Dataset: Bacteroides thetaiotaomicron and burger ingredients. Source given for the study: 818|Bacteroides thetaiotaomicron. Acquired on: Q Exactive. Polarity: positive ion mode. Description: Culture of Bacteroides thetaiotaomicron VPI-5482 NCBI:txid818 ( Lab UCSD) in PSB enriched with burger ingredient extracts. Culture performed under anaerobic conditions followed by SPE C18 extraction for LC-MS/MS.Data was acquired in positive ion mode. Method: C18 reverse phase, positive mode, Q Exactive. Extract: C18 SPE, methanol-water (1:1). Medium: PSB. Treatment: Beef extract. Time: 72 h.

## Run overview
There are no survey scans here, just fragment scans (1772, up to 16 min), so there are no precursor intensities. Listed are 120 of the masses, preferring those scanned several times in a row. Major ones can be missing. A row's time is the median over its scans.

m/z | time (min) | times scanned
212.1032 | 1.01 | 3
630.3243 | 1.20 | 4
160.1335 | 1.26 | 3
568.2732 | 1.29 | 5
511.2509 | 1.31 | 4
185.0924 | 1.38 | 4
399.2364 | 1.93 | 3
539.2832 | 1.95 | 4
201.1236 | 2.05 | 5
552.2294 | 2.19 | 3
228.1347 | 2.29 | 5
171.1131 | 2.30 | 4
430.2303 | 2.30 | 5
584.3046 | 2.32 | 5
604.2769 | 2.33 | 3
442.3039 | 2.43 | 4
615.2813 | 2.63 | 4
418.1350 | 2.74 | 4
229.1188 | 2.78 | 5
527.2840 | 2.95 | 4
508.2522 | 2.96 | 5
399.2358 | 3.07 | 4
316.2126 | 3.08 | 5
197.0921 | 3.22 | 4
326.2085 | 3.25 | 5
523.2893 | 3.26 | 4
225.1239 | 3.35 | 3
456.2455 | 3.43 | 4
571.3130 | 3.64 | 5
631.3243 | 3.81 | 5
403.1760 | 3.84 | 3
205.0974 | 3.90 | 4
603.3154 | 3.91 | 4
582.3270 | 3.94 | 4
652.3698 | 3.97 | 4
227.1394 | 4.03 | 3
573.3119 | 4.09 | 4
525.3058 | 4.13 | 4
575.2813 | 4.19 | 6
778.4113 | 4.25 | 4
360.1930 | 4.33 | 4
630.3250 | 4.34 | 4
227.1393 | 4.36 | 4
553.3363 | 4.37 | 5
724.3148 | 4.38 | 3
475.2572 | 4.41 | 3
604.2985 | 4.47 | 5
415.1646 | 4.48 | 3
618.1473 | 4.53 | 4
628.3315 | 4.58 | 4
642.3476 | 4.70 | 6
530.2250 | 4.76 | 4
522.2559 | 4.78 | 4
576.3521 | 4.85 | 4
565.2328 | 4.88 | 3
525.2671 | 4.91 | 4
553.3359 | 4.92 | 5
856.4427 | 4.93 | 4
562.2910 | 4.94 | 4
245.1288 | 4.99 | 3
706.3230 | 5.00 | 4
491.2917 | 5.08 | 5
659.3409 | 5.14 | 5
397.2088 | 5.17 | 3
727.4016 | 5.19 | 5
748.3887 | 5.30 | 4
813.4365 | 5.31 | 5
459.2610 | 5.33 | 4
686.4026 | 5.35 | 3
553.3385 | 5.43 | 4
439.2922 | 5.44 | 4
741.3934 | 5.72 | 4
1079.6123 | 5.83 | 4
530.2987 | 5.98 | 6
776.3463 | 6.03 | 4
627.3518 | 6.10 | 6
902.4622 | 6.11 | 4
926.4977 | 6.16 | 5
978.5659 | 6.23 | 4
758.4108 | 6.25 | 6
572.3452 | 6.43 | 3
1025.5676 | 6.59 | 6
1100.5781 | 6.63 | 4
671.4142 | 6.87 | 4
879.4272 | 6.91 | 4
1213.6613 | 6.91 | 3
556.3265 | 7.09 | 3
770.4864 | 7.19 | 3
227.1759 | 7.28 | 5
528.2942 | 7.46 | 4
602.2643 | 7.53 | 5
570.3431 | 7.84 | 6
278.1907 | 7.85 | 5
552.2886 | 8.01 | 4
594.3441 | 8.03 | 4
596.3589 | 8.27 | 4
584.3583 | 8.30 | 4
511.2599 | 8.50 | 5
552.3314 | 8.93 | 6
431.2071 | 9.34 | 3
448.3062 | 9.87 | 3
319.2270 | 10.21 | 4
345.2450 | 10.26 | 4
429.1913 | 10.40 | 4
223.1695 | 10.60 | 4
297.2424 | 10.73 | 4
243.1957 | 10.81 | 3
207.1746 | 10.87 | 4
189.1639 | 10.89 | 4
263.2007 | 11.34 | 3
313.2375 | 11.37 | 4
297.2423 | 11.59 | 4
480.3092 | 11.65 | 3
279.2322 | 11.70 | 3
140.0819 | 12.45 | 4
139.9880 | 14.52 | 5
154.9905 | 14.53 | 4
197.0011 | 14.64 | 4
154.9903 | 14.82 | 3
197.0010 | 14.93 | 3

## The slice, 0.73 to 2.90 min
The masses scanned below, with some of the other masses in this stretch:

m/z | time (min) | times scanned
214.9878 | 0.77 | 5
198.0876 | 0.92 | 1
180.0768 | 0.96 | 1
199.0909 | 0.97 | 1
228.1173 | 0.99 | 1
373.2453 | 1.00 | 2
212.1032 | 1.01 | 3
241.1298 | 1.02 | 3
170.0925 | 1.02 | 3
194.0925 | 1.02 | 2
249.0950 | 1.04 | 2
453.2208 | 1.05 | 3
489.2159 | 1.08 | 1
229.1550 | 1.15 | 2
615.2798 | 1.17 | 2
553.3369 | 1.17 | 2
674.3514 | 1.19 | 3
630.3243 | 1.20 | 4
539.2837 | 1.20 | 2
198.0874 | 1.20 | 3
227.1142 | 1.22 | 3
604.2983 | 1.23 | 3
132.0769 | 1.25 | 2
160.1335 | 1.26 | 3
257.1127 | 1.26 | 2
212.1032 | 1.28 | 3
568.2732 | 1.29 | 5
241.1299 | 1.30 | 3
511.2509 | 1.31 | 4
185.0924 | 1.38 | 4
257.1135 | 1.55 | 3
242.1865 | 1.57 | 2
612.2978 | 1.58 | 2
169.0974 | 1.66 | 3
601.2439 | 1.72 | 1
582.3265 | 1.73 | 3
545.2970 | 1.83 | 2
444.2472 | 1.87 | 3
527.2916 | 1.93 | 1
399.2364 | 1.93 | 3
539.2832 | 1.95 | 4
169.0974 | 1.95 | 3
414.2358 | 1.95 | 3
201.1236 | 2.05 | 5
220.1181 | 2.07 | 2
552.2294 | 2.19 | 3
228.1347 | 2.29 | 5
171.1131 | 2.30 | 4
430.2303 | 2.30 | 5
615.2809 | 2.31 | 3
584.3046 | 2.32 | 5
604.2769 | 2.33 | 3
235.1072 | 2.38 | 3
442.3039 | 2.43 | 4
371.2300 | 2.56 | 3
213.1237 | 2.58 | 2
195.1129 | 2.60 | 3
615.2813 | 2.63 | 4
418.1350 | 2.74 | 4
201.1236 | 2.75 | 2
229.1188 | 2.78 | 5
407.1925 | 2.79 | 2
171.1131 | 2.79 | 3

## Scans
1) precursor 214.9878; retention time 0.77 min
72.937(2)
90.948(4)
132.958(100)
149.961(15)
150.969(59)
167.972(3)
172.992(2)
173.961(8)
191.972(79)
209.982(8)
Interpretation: Reads as inorganic or metal-containing ion. Confidence 0.80.

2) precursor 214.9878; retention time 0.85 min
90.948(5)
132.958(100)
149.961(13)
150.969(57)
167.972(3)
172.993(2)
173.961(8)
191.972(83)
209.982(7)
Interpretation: Reads as inorganic or metal-containing ion. Confidence 0.80.

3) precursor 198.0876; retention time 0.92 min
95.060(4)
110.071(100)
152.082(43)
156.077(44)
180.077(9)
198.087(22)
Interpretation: Level 2: N-Acetylhistidine | C8H11N3O3 | [M+H]+ | CC(=O)NC(Cc1cnc[nH]1)C(=O)O.
Annotated peaks: 198.087 = C8H12N3O3+ (precursor); 180.077 = C8H10N3O2+ (H2O lost); 156.077 = C6H10N3O2+ (C2H2O lost); 152.082 = C7H10N3O+ (CH2O2 lost); 110.071 = C5H8N3+ histidine immonium; 95.060 = C5H7N2+ (C3H5NO3 lost)

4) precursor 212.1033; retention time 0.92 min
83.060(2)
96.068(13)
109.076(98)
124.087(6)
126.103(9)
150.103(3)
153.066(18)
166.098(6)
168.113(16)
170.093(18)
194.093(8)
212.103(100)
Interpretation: Tentatively N-Acetyl-3-methylhistidine, CC(=O)NC(Cc1cncn1C)C(=O)O (C9H13N3O3, [M+H]+). Confidence 0.56. Likely class: Carboxylic acids and derivatives.
Annotated peaks: 212.103 = C9H14N3O3+ (precursor); 194.093 = C9H12N3O2+ (H2O lost); 170.093 = C7H12N3O2+ (C2H2O lost); 168.113 = C8H14N3O+ (CO2 lost); 166.098 = C8H12N3O+ (CH2O2 lost); 153.066 = C7H9N2O2+ (C2H5NO lost); 126.103 = C6H12N3+ (C3H2O3 lost); 124.087 = C6H10N3+ (C3H4O3 lost); 109.076 = C6H9N2+ (C3H5NO3 lost)
Structure candidates for C9H13N3O3 [M+H]+, most likely first: N-Acetyl-3-methylhistidine, CC(=O)NC(Cc1cncn1C)C(=O)O 0.56; N-Acetyl-1-methyl-histidine, CC(=O)NC(Cc1cn(C)cn1)C(=O)O 0.07; not listed 0.37

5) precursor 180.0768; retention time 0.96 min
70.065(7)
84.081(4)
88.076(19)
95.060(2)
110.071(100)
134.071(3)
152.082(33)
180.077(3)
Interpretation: Elutes with scan 3, and together they fit one molecule, C8H11N3O3, as [M+H]+ there and [M+H-H2O]+ here. Tentatively N-Acetylhistidine, CC(=O)NC(Cc1cnc[nH]1)C(=O)O or a related isomer (C8H11N3O3, [M+H-H2O]+). Confidence 0.54.
Annotated peaks: 180.077 = C8H10N3O2+ (precursor); 152.082 = C7H10N3O+ (CO lost); 110.071 = C5H8N3+ (C3H2O2 lost); 70.065 = C4H8N+ (C4H2N2O2 lost)
Structure candidates for C8H11N3O3 [M+H-H2O]+, most likely first: N-Acetylhistidine, CC(=O)NC(Cc1cnc[nH]1)C(=O)O 0.48; not listed 0.52

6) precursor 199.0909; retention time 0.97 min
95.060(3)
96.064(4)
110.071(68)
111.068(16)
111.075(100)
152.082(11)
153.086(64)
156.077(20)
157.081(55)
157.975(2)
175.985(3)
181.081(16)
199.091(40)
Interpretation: Ion formula C8H12N3O3+; adduct and structure open. What was isolated is the M+1 isotope of that ion.

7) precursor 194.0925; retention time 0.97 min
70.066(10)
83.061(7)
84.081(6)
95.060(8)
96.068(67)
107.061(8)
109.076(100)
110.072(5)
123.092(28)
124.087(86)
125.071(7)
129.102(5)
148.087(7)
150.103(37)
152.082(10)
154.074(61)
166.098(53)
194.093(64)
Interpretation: Comes out with scan 4, and the two masses fit one molecule, C9H13N3O3, as [M+H]+ there and [M+H-H2O]+ here. That would make the ion C9H12N3O2+.
Annotated peaks: 194.093 = C9H12N3O2+ (precursor); 166.098 = C8H12N3O+ (CO lost); 154.074 = C7H10N2O2+•; 152.082 = C7H10N3O+ (C2H2O lost); 150.103 = C8H12N3+ (CO2 lost); 148.087 = C8H10N3+ (CH2O2 lost); 125.071 = C6H9N2O+ (C3H3NO lost); 124.087 = C6H10N3+ (C3H2O2 lost); 123.092 = C7H11N2+ (C2HNO2 lost); 110.072 = C5H8N3+ (C4H4O2 lost); 109.076 = C6H9N2+ (C3H3NO2 lost); 107.061 = C6H7N2+ (C3H5NO2 lost); 95.060 = C5H7N2+ (C4H5NO2 lost); 84.081 = C5H10N+ (C4H2N2O2 lost); 83.061 = C4H7N2+ (C5H5NO2 lost); 70.066 = C4H8N+ (C5H4N2O2 lost)
Structure candidates, most likely first: C#CNC(Cc1cncn1C)C(=O)O as [M+H]+ (in silico) 0.16; N-Acetyl-3-methylhistidine, CC(=O)NC(Cc1cncn1C)C(=O)O as [M+H-H2O]+ 0.04; not listed 0.80

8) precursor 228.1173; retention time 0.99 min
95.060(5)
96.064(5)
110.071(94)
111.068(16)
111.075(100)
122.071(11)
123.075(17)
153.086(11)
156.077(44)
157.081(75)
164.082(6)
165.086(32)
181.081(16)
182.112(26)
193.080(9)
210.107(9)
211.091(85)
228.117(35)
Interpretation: Ion formula C9H15N4O3+; adduct and structure open. What was isolated is the M+1 isotope of that ion.

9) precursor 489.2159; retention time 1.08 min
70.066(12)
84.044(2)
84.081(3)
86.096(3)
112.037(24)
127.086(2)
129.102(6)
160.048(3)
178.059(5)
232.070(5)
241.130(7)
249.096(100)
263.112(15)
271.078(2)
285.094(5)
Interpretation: By mass alone: 129.102 C6H13N2O+, 70.066 C4H8N+.

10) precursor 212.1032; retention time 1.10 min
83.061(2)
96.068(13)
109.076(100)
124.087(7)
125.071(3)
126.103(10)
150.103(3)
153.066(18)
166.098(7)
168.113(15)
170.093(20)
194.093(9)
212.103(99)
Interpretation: Tentatively N-Acetyl-3-methylhistidine, CC(=O)NC(Cc1cncn1C)C(=O)O (C9H13N3O3, [M+H]+). Confidence 0.56. Likely class: Carboxylic acids and derivatives.
Annotated peaks: 212.103 = C9H14N3O3+ (precursor); 194.093 = C9H12N3O2+ (H2O lost); 170.093 = C7H12N3O2+ (C2H2O lost); 168.113 = C8H14N3O+ (CO2 lost); 166.098 = C8H12N3O+ (CH2O2 lost); 153.066 = C7H9N2O2+ (C2H5NO lost); 126.103 = C6H12N3+ (C3H2O3 lost); 124.087 = C6H10N3+ (C3H4O3 lost); 109.076 = C6H9N2+ (C3H5NO3 lost)
Structure candidates for C9H13N3O3 [M+H]+, most likely first: N-Acetyl-3-methylhistidine, CC(=O)NC(Cc1cncn1C)C(=O)O 0.56; N-Acetyl-1-methyl-histidine, CC(=O)NC(Cc1cn(C)cn1)C(=O)O 0.07; not listed 0.37

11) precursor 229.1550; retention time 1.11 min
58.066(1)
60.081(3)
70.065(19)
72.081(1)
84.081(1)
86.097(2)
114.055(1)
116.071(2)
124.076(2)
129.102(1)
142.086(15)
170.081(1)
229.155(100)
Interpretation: Tentatively Tmap, CC(C(=O)N1CCCC1C(=O)[O-])[N+](C)(C)C (C11H21N2O3, [M]+). Confidence 0.69. Likely class: Carboxylic acids and derivatives.
Annotated peaks: 229.155 = C11H21N2O3+ (precursor); 170.081 = C8H12NO3+ (C3H9N lost); 142.086 = C7H12NO2+ (C4H9NO lost); 129.102 = C6H13N2O+ (C5H8O2 lost); 124.076 = C7H10NO+ (C4H11NO2 lost); 116.071 = C5H10NO2+ (C6H11NO lost); 114.055 = C5H8NO2+ (C6H13NO lost); 86.097 = C5H12N+ (C6H9NO3 lost); 84.081 = C5H10N+ (C6H11NO3 lost); 72.081 = C4H10N+ (C7H11NO3 lost); 70.065 = C4H8N+ (C7H13NO3 lost); 60.081 = C3H10N+ (C8H11NO3 lost); 58.066 = C3H8N+ (C8H13NO3 lost)
Structure candidates for C11H20N2O3 [M]+, most likely first: Tmap, CC(C(=O)N1CCCC1C(=O)[O-])[N+](C)(C)C 0.69; not listed 0.31

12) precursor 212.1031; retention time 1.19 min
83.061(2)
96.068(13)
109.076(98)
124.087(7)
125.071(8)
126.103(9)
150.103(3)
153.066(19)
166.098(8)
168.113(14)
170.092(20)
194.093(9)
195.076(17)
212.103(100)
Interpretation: Tentatively N-Acetyl-3-methylhistidine, CC(=O)NC(Cc1cncn1C)C(=O)O (C9H13N3O3, [M+H]+). Confidence 0.56. Likely class: Carboxylic acids and derivatives.
Annotated peaks: 212.103 = C9H14N3O3+ (precursor); 195.076 = C9H11N2O3+ (NH3 lost); 194.093 = C9H12N3O2+ (H2O lost); 170.092 = C7H12N3O2+ (C2H2O lost); 168.113 = C8H14N3O+ (CO2 lost); 166.098 = C8H12N3O+ (CH2O2 lost); 153.066 = C7H9N2O2+ (C2H5NO lost); 126.103 = C6H12N3+ (C3H2O3 lost); 125.071 = C6H9N2O+ (C3H5NO2 lost); 124.087 = C6H10N3+ (C3H4O3 lost); 109.076 = C6H9N2+ (C3H5NO3 lost)
Structure candidates for C9H13N3O3 [M+H]+, most likely first: N-Acetyl-3-methylhistidine, CC(=O)NC(Cc1cncn1C)C(=O)O 0.56; N-Acetyl-1-methyl-histidine, CC(=O)NC(Cc1cn(C)cn1)C(=O)O 0.07; not listed 0.37

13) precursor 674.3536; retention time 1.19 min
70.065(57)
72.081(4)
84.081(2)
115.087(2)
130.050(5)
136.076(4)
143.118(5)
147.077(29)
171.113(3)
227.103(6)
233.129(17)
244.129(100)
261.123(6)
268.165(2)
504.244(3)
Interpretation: Tentatively CC(N)C(=O)NC(C(=O)N1CCCC1C(=O)NC(Cc1ccc(O)cc1)C(=O)N1CCCC1C(=O)NC(CCC(N)=O)C(=O)O)C(C)C or a related isomer (C32H47N7O9, [M+H]+). Confidence 0.52. Likely class: Carboxylic acids and derivatives.
Annotated peaks: 261.123 = C14H17N2O3+; 244.129 = C10H18N3O4+; 233.129 = C13H17N2O2+; 227.103 = C10H15N2O4+; 147.077 = C5H11N2O3+; 143.118 = C7H15N2O+; 130.050 = C5H8NO3+; 72.081 = C4H10N+; 70.065 = C4H8N+
Structure candidates for C32H47N7O9 [M+H]+, most likely first: CC(N)C(=O)NC(C(=O)N1CCCC1C(=O)NC(Cc1ccc(O)cc1)C(=O)N1CCCC1C(=O)NC(CCC(N)=O)C(=O)O)C(C)C 0.34; not listed 0.66

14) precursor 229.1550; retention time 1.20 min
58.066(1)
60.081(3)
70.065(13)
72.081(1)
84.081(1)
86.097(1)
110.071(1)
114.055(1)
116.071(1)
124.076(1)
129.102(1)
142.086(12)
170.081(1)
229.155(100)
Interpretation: Tentatively Tmap, CC(C(=O)N1CCCC1C(=O)[O-])[N+](C)(C)C (C11H21N2O3, [M]+). Confidence 0.70. Likely class: Carboxylic acids and derivatives.
Annotated peaks: 229.155 = C11H21N2O3+ (precursor); 170.081 = C8H12NO3+ (C3H9N lost); 142.086 = C7H12NO2+ (C4H9NO lost); 129.102 = C6H13N2O+ (C5H8O2 lost); 124.076 = C7H10NO+ (C4H11NO2 lost); 116.071 = C5H10NO2+ (C6H11NO lost); 114.055 = C5H8NO2+ (C6H13NO lost); 86.097 = C5H12N+ (C6H9NO3 lost); 84.081 = C5H10N+ (C6H11NO3 lost); 72.081 = C4H10N+ (C7H11NO3 lost); 70.065 = C4H8N+ (C7H13NO3 lost); 60.081 = C3H10N+ (C8H11NO3 lost); 58.066 = C3H8N+ (C8H13NO3 lost)
Structure candidates for C11H20N2O3 [M]+, most likely first: Tmap, CC(C(=O)N1CCCC1C(=O)[O-])[N+](C)(C)C 0.70; not listed 0.30

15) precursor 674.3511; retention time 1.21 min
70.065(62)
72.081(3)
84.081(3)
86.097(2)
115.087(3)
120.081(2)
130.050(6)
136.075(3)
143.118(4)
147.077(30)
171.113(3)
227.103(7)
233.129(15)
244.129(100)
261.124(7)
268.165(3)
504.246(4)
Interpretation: Tentatively CC(N)C(=O)NC(C(=O)N1CCCC1C(=O)NC(Cc1ccc(O)cc1)C(=O)N1CCCC1C(=O)NC(CCC(N)=O)C(=O)O)C(C)C or a related isomer (C32H47N7O9, [M+H]+). Confidence 0.52. Likely class: Carboxylic acids and derivatives.
Annotated peaks: 261.124 = C14H17N2O3+; 244.129 = C10H18N3O4+; 233.129 = C13H17N2O2+; 227.103 = C10H15N2O4+; 147.077 = C5H11N2O3+; 143.118 = C7H15N2O+; 130.050 = C5H8NO3+; 70.065 = C4H8N+
Structure candidates for C32H47N7O9 [M+H]+, most likely first: CC(N)C(=O)NC(C(=O)N1CCCC1C(=O)NC(Cc1ccc(O)cc1)C(=O)N1CCCC1C(=O)NC(CCC(N)=O)C(=O)O)C(C)C 0.34; not listed 0.66

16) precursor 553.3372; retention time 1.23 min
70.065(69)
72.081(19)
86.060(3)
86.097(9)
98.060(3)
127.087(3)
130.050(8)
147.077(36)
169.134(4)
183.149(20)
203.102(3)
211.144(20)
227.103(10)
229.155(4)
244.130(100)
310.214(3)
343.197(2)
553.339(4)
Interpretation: Tentatively CC(C)CC(N)C(=O)N1CCCC1C(=O)NC(C(=O)N1CCCC1C(=O)NC(CCC(N)=O)C(=O)O)C(C)C or a related isomer (C26H44N6O7, [M+H]+). Confidence 0.52.
Annotated peaks: 553.339 = C26H45N6O7+ (precursor); 244.130 = C10H18N3O4+; 227.103 = C10H15N2O4+; 211.144 = C11H19N2O2+; 183.149 = C10H19N2O+; 147.077 = C5H11N2O3+; 130.050 = C5H8NO3+; 86.097 = C5H12N+; 72.081 = C4H10N+; 70.065 = C4H8N+
Structure candidates for C26H44N6O7 [M+H]+, most likely first: CC(C)CC(N)C(=O)N1CCCC1C(=O)NC(C(=O)N1CCCC1C(=O)NC(CCC(N)=O)C(=O)O)C(C)C 0.33; not listed 0.67

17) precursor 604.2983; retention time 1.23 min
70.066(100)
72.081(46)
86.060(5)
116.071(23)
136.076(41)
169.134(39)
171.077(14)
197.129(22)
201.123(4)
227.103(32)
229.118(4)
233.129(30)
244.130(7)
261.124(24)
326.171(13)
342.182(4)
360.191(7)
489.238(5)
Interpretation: Tentatively beta-casochemotide-1, CC(C)C(NC(=O)C1CCCN1C(=O)C(N)Cc1ccc(O)cc1)C(=O)NC(CCC(=O)O)C(=O)N1CCCC1C(=O)O or a related isomer (C29H41N5O9, [M+H]+). Confidence 0.53.
Annotated peaks: 360.191 = C19H26N3O4+; 342.182 = C19H24N3O3+; 326.171 = C15H24N3O5+; 261.124 = C14H17N2O3+; 244.130 = C10H18N3O4+; 233.129 = C13H17N2O2+; 229.118 = C10H17N2O4+; 227.103 = C10H15N2O4+; 201.123 = C9H17N2O3+; 197.129 = C10H17N2O2+; 171.077 = C7H11N2O3+; 169.134 = C9H17N2O+; 136.076 = C8H10NO+; 116.071 = C5H10NO2+; 86.060 = C4H8NO+; 72.081 = C4H10N+; 70.066 = C4H8N+
Structure candidates for C29H41N5O9 [M+H]+, most likely first: beta-casochemotide-1, CC(C)C(NC(=O)C1CCCN1C(=O)C(N)Cc1ccc(O)cc1)C(=O)NC(CCC(=O)O)C(=O)N1CCCC1C(=O)O 0.45; not listed 0.55

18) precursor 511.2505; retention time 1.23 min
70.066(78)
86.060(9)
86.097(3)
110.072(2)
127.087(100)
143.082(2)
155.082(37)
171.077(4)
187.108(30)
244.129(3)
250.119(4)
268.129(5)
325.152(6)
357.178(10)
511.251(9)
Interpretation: Tentatively CC(NC(=O)C1CCCN1C(=O)CNC(=O)C1CC(O)CN1C(=O)C1CCCN1C(=O)CN)C(=O)O or a related isomer (C22H34N6O8, [M+H]+). Confidence 0.65. Likely class: Polypeptides.
Annotated peaks: 511.251 = C22H35N6O8+ (precursor); 357.178 = C15H25N4O6+ (C7H10N2O2 lost); 325.152 = C14H21N4O5+ (C8H14N2O3 lost); 268.129 = C12H18N3O4+; 187.108 = C8H15N2O3+; 171.077 = C7H11N2O3+; 155.082 = C7H11N2O2+; 127.087 = C6H11N2O+; 86.060 = C4H8NO+; 70.066 = C4H8N+

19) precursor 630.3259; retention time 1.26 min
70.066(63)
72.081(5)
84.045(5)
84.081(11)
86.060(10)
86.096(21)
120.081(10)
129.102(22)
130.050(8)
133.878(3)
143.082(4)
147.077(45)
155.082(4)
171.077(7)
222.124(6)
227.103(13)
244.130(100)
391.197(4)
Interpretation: Likely formula C30H43N7O8 ([M+H]+, ion C30H44N7O8+). Confidence 0.91. Likely class: Polypeptides. A better scan would help confirm this.
Annotated peaks: 391.197 = C19H27N4O5+; 222.124 = C11H16N3O2+; 171.077 = C7H11N2O3+; 147.077 = C5H11N2O3+; 130.050 = C5H8NO3+; 129.102 = C6H13N2O+; 120.081 = C8H10N+; 86.096 = C5H12N+; 86.060 = C4H8NO+; 84.081 = C5H10N+; 84.045 = C4H6NO+; 72.081 = C4H10N+; 70.066 = C4H8N+
Structure candidates for C30H43N7O8 [M+H]+, most likely first: NCCCCC(NC(=O)C1CCC(=O)N1)C(=O)NC(Cc1ccccc1)C(=O)N1CCCC1C(=O)NC(CCC(N)=O)C(=O)O (in silico) 0.21; not listed 0.79

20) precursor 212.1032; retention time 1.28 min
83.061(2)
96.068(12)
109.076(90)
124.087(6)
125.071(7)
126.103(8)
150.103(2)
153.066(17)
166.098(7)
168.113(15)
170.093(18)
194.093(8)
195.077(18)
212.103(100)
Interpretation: Tentatively N-Acetyl-3-methylhistidine, CC(=O)NC(Cc1cncn1C)C(=O)O (C9H13N3O3, [M+H]+). Confidence 0.56. Likely class: Carboxylic acids and derivatives.
Annotated peaks: 212.103 = C9H14N3O3+ (precursor); 195.077 = C9H11N2O3+ (NH3 lost); 194.093 = C9H12N3O2+ (H2O lost); 170.093 = C7H12N3O2+ (C2H2O lost); 168.113 = C8H14N3O+ (CO2 lost); 166.098 = C8H12N3O+ (CH2O2 lost); 153.066 = C7H9N2O2+ (C2H5NO lost); 126.103 = C6H12N3+ (C3H2O3 lost); 125.071 = C6H9N2O+ (C3H5NO2 lost); 124.087 = C6H10N3+ (C3H4O3 lost); 109.076 = C6H9N2+ (C3H5NO3 lost)
Structure candidates for C9H13N3O3 [M+H]+, most likely first: N-Acetyl-3-methylhistidine, CC(=O)NC(Cc1cncn1C)C(=O)O 0.56; N-Acetyl-1-methyl-histidine, CC(=O)NC(Cc1cn(C)cn1)C(=O)O 0.07; not listed 0.37

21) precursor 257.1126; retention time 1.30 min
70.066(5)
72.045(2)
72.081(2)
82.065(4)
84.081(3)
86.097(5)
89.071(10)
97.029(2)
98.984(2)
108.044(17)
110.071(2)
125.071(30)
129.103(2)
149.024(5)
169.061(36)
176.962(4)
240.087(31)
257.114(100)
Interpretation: [M+H]+ of C11H16N2O5, probably 1-(beta-Ribofuranosyl)-1,4-dihydronicotinamide, NC(=O)C1=CN(C2OC(CO)C(O)C2O)C=CC1. Confidence 0.71.
Annotated peaks: 257.114 = C11H17N2O5+ (precursor); 240.087 = C11H14NO5+ (NH3 lost); 169.061 = C7H9N2O3+ (C4H8O2 lost); 149.024 = C8H5O3+; 129.103 = C6H13N2O+ (C5H4O4 lost); 125.071 = C6H9N2O+ (piece *N1C=CCC(C(N)=O)=C1); 108.044 = C6H6NO+ (C5H11NO4 lost); 97.029 = C5H5O2+ (C6H12N2O3 lost); 89.071 = C3H9N2O+ (C8H8O4 lost); 86.097 = C5H12N+ (C6H5NO5 lost); 84.081 = C5H10N+ (C6H7NO5 lost); 82.065 = C5H8N+ (C6H9NO5 lost); 72.081 = C4H10N+ (C7H7NO5 lost); 72.045 = C3H6NO+ (C8H11NO4 lost); 70.066 = C4H8N+ (C7H9NO5 lost)
Structure candidates for C11H16N2O5 [M+H]+, most likely first: 1-(beta-Ribofuranosyl)-1,4-dihydronicotinamide, NC(=O)C1=CN(C2OC(CO)C(O)C2O)C=CC1 0.71; not listed 0.29

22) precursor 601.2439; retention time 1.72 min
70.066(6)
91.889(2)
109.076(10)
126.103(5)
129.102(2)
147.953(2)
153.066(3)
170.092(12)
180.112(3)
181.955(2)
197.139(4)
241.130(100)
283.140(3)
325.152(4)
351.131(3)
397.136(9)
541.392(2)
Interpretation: By mass alone: 170.092 C7H12N3O2+, 109.076 C6H9N2+, 70.066 C4H8N+.

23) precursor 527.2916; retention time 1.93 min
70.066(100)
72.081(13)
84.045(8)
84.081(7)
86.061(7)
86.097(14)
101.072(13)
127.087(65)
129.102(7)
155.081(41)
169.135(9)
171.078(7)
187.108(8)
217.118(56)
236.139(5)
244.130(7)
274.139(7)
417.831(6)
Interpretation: By mass alone: 129.102 C6H13N2O+, 127.087 C6H11N2O+, 101.072 C4H9N2O+, 86.097 C5H12N+, 86.061 C4H8NO+, 84.081 C5H10N+, 84.045 C4H6NO+, 72.081 C4H10N+, 70.066 C4H8N+. Commonly read as 70.066 (proline immonium), though other structures fit.

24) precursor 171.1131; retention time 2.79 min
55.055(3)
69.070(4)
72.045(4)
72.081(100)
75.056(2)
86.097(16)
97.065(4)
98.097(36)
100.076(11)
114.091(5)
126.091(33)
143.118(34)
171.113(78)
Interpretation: Ion formula C8H15N2O2+; adduct and structure open. Confidence 1.00. Likely class: Carboxylic acids and derivatives.
Annotated peaks: 171.113 = C8H15N2O2+ (precursor); 143.118 = C7H15N2O+ (CO lost); 126.091 = C7H12NO+ (CH3NO lost); 114.091 = C6H12NO+ (C2H3NO lost); 100.076 = C5H10NO+ (C3H5NO lost); 98.097 = C6H12N+ (C2H3NO2 lost); 97.065 = C6H9O+ (C2H6N2O lost); 86.097 = C5H12N+ (C3H3NO2 lost); 72.081 = C4H10N+ (C4H5NO2 lost); 72.045 = C3H6NO+ (C5H9NO lost); 69.070 = C5H9+ (C3H6N2O2 lost)

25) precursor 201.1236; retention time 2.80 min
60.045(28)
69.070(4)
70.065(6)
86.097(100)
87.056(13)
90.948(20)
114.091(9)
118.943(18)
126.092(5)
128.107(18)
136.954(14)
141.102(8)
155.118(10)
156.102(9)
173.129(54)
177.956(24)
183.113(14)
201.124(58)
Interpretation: Likely formula C9H16N2O3 ([M+H]+, ion C9H17N2O3+). Confidence 0.80.
Annotated peaks: 201.124 = C9H17N2O3+ (precursor); 183.113 = C9H15N2O2+ (H2O lost); 173.129 = C8H17N2O2+ (CO lost); 156.102 = C8H14NO2+ (CH3NO lost); 155.118 = C8H15N2O+ (CH2O2 lost); 141.102 = C7H13N2O+ (C2H4O2 lost); 128.107 = C7H14NO+ (C2H3NO2 lost); 126.092 = C7H12NO+ (C2H5NO2 lost); 114.091 = C6H12NO+ (C3H5NO2 lost); 87.056 = C3H7N2O+ (C6H10O2 lost); 86.097 = C5H12N+ (C4H5NO3 lost); 70.065 = C4H8N+ (C5H9NO3 lost); 69.070 = C5H9+ (C4H8N2O3 lost); 60.045 = C2H6NO+ (C7H11NO2 lost)
Structure candidates for C9H16N2O3 [M+H]+, most likely first: CC(C)CC1N=C(O)C(CO)N=C1O 0.41; Cyclo-(Ile-Ser), CCC(C)C1NC(=O)C(CO)NC1=O 0.13; not listed 0.46

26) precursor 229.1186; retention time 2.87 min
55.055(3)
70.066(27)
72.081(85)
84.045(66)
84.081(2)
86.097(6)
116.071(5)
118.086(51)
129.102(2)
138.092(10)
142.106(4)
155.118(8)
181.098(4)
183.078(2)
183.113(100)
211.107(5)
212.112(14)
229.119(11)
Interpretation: Ion formula C10H17N2O4+; adduct and structure open. Confidence 1.00. Likely class: Carboxylic acids and derivatives.
Annotated peaks: 229.119 = C10H17N2O4+ (precursor); 211.107 = C10H15N2O3+ (H2O lost); 183.113 = C9H15N2O2+ (CH2O2 lost); 155.118 = C8H15N2O+ (C2H2O3 lost); 138.092 = C8H12NO+ (C2H5NO3 lost); 118.086 = C5H12NO2+ (C5H5NO2 lost); 116.071 = C5H10NO2+ (C5H7NO2 lost); 86.097 = C5H12N+ (C5H5NO4 lost); 84.045 = C4H6NO+ (C6H11NO3 lost); 72.081 = C4H10N+ (C6H7NO4 lost); 70.066 = C4H8N+ (C6H9NO4 lost)
Structure candidates for C10H16N2O4 [M+H]+, most likely first: Pyroglutamylvaline, CC(C)C(NC(=O)C1CCC(=O)N1)C(=O)O 0.29; 3-(3,6-dioxo-5-propan-2-ylpiperazin-2-yl)propanoic acid, CC(C)C1NC(=O)C(CCC(=O)O)NC1=O 0.07; not listed 0.64

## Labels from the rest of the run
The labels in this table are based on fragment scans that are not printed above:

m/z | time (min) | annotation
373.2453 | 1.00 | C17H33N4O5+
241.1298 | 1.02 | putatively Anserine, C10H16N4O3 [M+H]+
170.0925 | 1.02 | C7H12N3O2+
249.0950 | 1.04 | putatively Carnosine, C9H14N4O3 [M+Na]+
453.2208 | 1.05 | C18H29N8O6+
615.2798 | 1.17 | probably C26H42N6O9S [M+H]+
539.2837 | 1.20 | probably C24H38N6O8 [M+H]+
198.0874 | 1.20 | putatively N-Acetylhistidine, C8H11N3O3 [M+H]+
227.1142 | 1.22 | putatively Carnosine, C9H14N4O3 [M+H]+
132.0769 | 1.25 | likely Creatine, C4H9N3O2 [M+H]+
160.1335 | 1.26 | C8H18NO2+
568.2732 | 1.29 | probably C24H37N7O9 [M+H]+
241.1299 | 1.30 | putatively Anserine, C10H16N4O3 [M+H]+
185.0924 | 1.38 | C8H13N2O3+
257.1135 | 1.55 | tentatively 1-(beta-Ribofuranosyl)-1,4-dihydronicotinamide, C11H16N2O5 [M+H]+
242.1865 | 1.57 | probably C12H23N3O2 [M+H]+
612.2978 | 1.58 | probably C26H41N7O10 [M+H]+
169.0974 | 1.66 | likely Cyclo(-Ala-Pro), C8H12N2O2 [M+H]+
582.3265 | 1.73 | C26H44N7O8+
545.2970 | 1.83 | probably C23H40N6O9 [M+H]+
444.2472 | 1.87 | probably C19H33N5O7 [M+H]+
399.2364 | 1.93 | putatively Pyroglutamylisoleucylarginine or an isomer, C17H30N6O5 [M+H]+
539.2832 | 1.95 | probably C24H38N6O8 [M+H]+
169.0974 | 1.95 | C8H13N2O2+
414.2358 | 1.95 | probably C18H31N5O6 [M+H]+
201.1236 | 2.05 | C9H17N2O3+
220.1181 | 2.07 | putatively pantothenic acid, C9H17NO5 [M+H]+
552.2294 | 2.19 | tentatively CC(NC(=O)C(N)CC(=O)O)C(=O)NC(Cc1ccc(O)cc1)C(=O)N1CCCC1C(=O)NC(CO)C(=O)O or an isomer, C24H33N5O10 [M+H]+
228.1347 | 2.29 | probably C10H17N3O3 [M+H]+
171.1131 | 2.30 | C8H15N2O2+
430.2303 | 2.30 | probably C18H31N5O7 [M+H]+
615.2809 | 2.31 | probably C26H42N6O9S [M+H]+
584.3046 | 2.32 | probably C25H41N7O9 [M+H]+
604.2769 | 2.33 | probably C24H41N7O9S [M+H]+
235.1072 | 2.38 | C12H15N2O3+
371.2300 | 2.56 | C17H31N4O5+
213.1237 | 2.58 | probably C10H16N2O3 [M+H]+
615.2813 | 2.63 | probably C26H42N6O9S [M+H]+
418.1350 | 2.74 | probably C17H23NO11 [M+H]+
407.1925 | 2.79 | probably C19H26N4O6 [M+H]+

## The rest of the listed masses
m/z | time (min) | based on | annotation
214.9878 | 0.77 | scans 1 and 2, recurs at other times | probably an inorganic or metal-containing ion (perhaps background, or a peak's tail)
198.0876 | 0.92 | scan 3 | putatively N-Acetylhistidine, C8H11N3O3 [M+H]+
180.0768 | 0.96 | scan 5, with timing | probably [M+H-H2O]+ of the molecule that gives 198.0876 (putatively N-Acetylhistidine)
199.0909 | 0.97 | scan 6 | perhaps an isotope peak of C8H12N3O3+
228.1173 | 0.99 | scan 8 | perhaps an isotope peak of C9H15N4O3+
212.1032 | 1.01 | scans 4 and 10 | tentatively N-Acetyl-3-methylhistidine, C9H13N3O3 [M+H]+
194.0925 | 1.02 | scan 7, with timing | probably [M+H-H2O]+ of the molecule that gives 212.1032 (tentatively N-Acetyl-3-methylhistidine)
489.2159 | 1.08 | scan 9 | not assigned
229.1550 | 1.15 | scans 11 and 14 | tentatively Tmap, C11H21N2O3 [M]+
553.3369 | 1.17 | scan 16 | tentatively CC(C)CC(N)C(=O)N1CCCC1C(=O)NC(C(=O)N1CCCC1C(=O)NC(CCC(N)=O)C(=O)O)C(C)C or an isomer, C26H44N6O7 [M+H]+
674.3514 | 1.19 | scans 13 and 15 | tentatively CC(N)C(=O)NC(C(=O)N1CCCC1C(=O)NC(Cc1ccc(O)cc1)C(=O)N1CCCC1C(=O)NC(CCC(N)=O)C(=O)O)C(C)C or an isomer, C32H47N7O9 [M+H]+
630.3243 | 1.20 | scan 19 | probably C30H43N7O8 [M+H]+
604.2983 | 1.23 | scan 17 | tentatively beta-casochemotide-1 or an isomer, C29H41N5O9 [M+H]+
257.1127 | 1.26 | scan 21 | likely 1-(beta-Ribofuranosyl)-1,4-dihydronicotinamide, C11H16N2O5 [M+H]+
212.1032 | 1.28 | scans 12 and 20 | tentatively N-Acetyl-3-methylhistidine, C9H13N3O3 [M+H]+
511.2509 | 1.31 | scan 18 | tentatively CC(NC(=O)C1CCCN1C(=O)CNC(=O)C1CC(O)CN1C(=O)C1CCCN1C(=O)CN)C(=O)O or an isomer, C22H34N6O8 [M+H]+
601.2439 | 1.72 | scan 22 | not assigned
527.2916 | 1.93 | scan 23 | not assigned
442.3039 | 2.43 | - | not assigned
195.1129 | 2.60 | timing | probably [M+H-H2O]+ of the molecule that gives 213.1237 (C10H16N2O3)
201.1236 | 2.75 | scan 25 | probably C9H16N2O3 [M+H]+
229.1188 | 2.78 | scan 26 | C10H17N2O4+
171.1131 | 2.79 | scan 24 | C8H15N2O2+

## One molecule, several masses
- At 0.92 min, 2 masses probably come from one molecule, putatively N-Acetylhistidine (C8H11N3O3): 198.0876 [M+H]+ and 180.0768 [M+H-H2O]+.
- At 1.01 min, 2 masses probably come from one molecule, tentatively N-Acetyl-3-methylhistidine (C9H13N3O3): 212.1032 [M+H]+ and 194.0925 [M+H-H2O]+.
- At 2.58 min, 2 masses probably come from one molecule, C10H16N2O3: 213.1237 [M+H]+ and 195.1129 [M+H-H2O]+.